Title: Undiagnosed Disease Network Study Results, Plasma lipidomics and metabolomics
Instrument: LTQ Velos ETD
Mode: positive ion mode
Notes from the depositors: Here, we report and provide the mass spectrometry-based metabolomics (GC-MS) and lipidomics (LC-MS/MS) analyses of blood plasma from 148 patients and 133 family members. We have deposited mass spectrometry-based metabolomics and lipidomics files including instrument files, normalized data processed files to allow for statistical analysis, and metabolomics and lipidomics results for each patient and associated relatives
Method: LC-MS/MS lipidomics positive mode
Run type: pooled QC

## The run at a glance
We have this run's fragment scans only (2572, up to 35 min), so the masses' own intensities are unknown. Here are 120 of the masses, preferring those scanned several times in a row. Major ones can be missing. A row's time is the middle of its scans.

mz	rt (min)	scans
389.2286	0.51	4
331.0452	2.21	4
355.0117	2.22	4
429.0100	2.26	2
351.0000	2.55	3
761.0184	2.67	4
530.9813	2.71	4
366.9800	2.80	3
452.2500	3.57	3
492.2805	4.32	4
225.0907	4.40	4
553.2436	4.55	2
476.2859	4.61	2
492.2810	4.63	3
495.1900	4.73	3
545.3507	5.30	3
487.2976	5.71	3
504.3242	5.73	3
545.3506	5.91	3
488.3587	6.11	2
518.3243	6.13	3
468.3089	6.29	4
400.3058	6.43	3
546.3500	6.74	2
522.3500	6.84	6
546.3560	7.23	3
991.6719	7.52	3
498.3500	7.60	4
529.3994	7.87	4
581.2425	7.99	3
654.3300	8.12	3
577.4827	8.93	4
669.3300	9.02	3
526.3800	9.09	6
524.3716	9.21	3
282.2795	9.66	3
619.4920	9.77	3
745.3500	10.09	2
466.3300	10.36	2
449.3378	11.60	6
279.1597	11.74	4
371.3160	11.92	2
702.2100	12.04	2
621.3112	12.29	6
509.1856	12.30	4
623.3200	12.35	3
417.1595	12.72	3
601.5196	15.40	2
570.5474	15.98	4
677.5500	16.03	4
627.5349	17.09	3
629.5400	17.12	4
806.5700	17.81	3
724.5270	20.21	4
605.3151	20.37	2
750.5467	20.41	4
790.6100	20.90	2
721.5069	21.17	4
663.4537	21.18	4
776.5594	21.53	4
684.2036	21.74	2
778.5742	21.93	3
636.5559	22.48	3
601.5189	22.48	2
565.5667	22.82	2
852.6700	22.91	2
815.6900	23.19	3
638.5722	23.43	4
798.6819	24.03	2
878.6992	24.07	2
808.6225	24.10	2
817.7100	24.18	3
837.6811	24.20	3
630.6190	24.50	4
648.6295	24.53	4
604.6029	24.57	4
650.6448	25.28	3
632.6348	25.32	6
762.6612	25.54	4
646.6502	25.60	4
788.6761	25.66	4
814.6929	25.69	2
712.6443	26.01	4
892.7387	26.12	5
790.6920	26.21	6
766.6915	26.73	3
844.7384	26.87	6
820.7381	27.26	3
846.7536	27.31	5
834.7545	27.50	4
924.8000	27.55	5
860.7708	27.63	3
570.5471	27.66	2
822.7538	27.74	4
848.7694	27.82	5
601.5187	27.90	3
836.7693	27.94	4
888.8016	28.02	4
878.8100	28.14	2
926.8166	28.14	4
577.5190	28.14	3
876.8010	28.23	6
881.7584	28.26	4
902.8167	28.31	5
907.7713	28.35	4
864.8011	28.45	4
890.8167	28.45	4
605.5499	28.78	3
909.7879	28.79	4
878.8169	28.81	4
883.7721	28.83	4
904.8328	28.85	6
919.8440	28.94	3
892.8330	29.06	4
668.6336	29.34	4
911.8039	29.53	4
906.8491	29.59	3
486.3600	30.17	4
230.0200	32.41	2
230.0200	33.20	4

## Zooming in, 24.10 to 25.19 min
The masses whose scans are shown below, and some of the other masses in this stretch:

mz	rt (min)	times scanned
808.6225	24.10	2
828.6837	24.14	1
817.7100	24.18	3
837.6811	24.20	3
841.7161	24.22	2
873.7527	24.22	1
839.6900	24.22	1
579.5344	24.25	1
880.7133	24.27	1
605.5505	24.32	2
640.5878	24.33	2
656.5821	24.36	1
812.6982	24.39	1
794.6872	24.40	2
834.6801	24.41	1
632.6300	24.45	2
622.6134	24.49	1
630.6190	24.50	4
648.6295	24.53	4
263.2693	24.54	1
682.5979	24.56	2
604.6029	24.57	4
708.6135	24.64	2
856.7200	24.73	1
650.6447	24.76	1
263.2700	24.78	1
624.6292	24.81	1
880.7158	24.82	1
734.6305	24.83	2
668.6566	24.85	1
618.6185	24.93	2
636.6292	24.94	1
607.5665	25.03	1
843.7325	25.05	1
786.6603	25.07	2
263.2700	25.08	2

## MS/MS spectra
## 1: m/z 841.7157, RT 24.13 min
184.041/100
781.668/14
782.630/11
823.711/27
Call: Ion formula probably C49H98N2O6P+. This scan alone may not settle the call.

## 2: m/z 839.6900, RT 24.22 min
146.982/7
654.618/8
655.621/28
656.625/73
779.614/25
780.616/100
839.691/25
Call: Ion formula probably C47H95N2NaO6P+. What was isolated is the M+2 isotope of that ion. Confidence 0.83.

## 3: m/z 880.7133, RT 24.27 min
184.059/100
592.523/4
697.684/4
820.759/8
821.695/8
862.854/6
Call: Ion formula probably C52H99NO7P+. This scan alone may not settle the call.

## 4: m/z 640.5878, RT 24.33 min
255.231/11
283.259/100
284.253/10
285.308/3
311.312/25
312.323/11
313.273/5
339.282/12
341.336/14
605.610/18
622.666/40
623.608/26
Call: Ion formula probably C39H78NO5+. Much of the strong signal is not assigned to this ion.

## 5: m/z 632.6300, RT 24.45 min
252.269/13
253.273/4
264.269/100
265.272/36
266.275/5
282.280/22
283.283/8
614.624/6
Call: Likely the lipid Cer 42:1;O2 (C42H83NO3, [M+H-H2O]+). Confidence 0.83.
Assigned peaks:
  m/z 614.624 C42H80NO+ loss of H2O
  m/z 282.280 C18H36NO+
  m/z 264.269 C18H34N+
  m/z 252.269 C17H34N+

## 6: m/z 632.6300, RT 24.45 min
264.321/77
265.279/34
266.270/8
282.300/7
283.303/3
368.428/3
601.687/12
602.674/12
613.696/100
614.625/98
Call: Reads as inorganic or metal-containing ion. This scan alone may not settle the call. Confidence 0.77.

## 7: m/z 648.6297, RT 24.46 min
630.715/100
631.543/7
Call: Ion formula probably C42H82NO3+. Another ion of the same compound would help confirm this. Much of the strong signal is not assigned to this ion.

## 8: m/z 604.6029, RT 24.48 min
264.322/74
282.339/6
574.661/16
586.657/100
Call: Ion formula probably C40H78NO2+. This scan alone may not settle the call. Much of the strong signal is not assigned to this ion.

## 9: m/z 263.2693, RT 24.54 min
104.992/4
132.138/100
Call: Ion formula probably C14H35N2O2+. Confidence 0.74.
Assigned peaks:
  m/z 132.138 C7H18NO+

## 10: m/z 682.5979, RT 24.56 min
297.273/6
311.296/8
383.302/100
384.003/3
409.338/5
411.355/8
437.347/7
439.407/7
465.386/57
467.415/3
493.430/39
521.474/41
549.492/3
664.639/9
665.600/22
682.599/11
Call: Ion formula probably C41H80NO6+.

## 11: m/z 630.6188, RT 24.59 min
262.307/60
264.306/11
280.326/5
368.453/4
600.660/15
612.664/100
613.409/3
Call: Composition C42H80NO2+; not identified further. This scan alone may not settle the call. Much of the strong signal is not assigned to this ion.

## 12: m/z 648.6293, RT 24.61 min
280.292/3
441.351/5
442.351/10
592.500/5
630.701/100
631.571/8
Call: Composition C42H82NO3+; not identified further. This scan alone may not settle the call.

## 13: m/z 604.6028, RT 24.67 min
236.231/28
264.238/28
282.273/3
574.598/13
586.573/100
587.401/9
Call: Composition C40H78NO2+; not identified further. This scan alone may not settle the call.

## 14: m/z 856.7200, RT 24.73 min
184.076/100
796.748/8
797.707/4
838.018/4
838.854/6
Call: Ion formula probably C50H99NO7P+. This scan alone may not settle the call. Confidence 0.73.
Assigned peaks:
  m/z 184.076 C12H10NO+

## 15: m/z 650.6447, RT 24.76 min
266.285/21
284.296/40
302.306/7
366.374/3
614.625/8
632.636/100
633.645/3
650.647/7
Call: A weak lead: Cer 42:1;O2, C42H83NO3, [M+H]+. Confidence 0.67.
Assigned peaks:
  m/z 650.647 C42H84NO3+ precursor
  m/z 632.636 C42H82NO2+ loss of H2O
  m/z 614.625 C42H80NO+ loss of 2 H2O
  m/z 302.306 C18H40NO2+
  m/z 284.296 C18H38NO+
  m/z 266.285 C18H36N+

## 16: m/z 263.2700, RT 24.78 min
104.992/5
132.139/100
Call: Ion formula probably C14H35N2O2+. Confidence 0.74.
Assigned peaks:
  m/z 132.139 C7H18NO+

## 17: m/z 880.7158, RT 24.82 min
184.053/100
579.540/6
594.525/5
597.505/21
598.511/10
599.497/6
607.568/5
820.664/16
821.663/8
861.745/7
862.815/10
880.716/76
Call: Likely the lipid PC O-44:4 (C52H98NO7P, [M+H]+). This scan alone may not settle the call. Confidence 0.81.
Assigned peaks:
  m/z 880.716 C52H99NO7P+ precursor
  m/z 607.568 C39H75O4+
  m/z 594.525 C33H73NO5P+

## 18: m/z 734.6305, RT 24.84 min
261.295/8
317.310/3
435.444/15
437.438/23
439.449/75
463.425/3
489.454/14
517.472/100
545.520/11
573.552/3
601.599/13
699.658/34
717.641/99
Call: Ion formula probably C45H84NO6+. This scan alone may not settle the call.

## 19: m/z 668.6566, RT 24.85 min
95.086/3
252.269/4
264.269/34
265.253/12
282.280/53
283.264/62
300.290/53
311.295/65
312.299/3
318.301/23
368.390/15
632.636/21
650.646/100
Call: Likely the lipid Cer 42:0;O3 (C42H85NO4, [M+H]+). Confidence 0.75.
Assigned peaks:
  m/z 650.646 C42H84NO3+ loss of H2O
  m/z 632.636 C42H82NO2+ loss of 2 H2O
  m/z 368.390 C24H50NO+
  m/z 318.301 C18H40NO3+
  m/z 311.295 C20H39O2+
  m/z 300.290 C18H38NO2+
  m/z 283.264 C18H35O2+
  m/z 282.280 C18H36NO+
  m/z 265.253 C18H33O+
  m/z 264.269 C18H34N+

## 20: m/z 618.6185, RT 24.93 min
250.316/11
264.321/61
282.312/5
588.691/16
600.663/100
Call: Reads as inorganic or metal-containing ion. This scan alone may not settle the call. Confidence 0.78.

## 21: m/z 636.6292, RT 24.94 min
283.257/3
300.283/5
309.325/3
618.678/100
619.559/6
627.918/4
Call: Composition C41H82NO3+; not identified further. This scan alone may not settle the call. Much of the strong signal is not assigned to this ion.

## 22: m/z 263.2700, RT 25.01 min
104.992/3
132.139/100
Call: Ion formula probably C14H35N2O2+. Confidence 0.74.
Assigned peaks:
  m/z 132.139 C7H18NO+

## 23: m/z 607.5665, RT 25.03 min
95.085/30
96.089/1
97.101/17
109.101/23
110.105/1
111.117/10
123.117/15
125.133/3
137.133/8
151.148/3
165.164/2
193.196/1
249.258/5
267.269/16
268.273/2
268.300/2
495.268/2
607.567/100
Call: Composition C39H75O4+; not identified further. Confidence 1.00.
Assigned peaks:
  m/z 607.567 C39H75O4+ precursor
  m/z 267.269 C18H35O+
  m/z 249.258 C18H33+
  m/z 193.196 C14H25+
  m/z 165.164 C12H21+
  m/z 151.148 C11H19+
  m/z 137.133 C10H17+
  m/z 125.133 C9H17+
  m/z 123.117 C9H15+
  m/z 111.117 C8H15+
  m/z 109.101 C8H13+
  m/z 97.101 C7H13+
  m/z 95.085 C7H11+

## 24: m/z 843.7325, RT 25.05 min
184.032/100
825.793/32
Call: Ion formula probably C49H100N2O6P+. This scan alone may not settle the call.

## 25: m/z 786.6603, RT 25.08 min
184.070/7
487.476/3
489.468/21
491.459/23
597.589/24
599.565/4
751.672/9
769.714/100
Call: Ion formula probably C49H88NO6+. This scan alone may not settle the call. Much of the strong signal is not assigned to this ion.

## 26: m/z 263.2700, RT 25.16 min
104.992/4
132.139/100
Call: Ion formula probably C14H35N2O2+. Confidence 0.74.
Assigned peaks:
  m/z 132.139 C7H18NO+

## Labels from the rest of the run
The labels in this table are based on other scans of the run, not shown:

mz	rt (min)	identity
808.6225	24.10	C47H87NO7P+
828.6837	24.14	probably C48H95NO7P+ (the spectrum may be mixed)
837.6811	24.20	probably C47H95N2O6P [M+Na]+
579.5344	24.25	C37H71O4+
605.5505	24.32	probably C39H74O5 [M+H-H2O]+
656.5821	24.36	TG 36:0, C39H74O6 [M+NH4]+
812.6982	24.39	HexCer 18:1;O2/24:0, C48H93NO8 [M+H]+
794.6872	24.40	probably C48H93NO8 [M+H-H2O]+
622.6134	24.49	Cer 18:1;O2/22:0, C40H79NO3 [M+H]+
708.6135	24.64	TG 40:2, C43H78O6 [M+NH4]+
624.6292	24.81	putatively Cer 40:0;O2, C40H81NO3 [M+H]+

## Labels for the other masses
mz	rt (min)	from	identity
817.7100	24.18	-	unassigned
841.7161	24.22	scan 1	tentatively C49H98N2O6P+
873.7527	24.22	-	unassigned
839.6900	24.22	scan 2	perhaps an isotope peak of C47H95N2NaO6P+
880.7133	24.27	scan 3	tentatively C52H99NO7P+
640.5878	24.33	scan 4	tentatively C39H78NO5+ (the spectrum may be mixed)
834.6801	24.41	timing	probably [M+Na]+ of the molecule that gives 812.6982 (HexCer 18:1;O2/24:0)
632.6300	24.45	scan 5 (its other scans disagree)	likely Cer 42:1;O2, C42H83NO3 [M+H-H2O]+
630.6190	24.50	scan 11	probably C42H80NO2+ (the spectrum may be mixed)
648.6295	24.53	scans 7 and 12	tentatively C42H82NO3+ (the spectrum may be mixed)
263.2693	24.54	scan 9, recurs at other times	tentatively C14H35N2O2+ (perhaps background, or a peak's tail)
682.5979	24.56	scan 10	tentatively C41H80NO6+
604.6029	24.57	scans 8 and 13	tentatively C40H78NO2+ (the spectrum may be mixed)
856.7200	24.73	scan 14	tentatively C50H99NO7P+
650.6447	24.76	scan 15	tentatively Cer 42:1;O2, C42H83NO3 [M+H]+
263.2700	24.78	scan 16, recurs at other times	tentatively C14H35N2O2+ (perhaps background, or a peak's tail)
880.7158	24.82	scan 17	likely PC O-44:4, C52H98NO7P [M+H]+
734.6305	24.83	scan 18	tentatively C45H84NO6+
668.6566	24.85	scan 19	likely Cer 42:0;O3, C42H85NO4 [M+H]+
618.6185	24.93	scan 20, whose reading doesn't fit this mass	unassigned
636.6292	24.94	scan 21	probably C41H82NO3+ (the spectrum may be mixed)
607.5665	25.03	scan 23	C39H75O4+
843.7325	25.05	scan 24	tentatively C49H100N2O6P+
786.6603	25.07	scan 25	tentatively C49H88NO6+ (the spectrum may be mixed)
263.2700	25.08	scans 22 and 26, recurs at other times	tentatively C14H35N2O2+ (perhaps background, or a peak's tail)

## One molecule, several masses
- At 24.39 min, 2 masses probably come from one molecule, HexCer 18:1;O2/24:0 (C48H93NO8): 812.6982 [M+H]+ and 834.6801 [M+Na]+.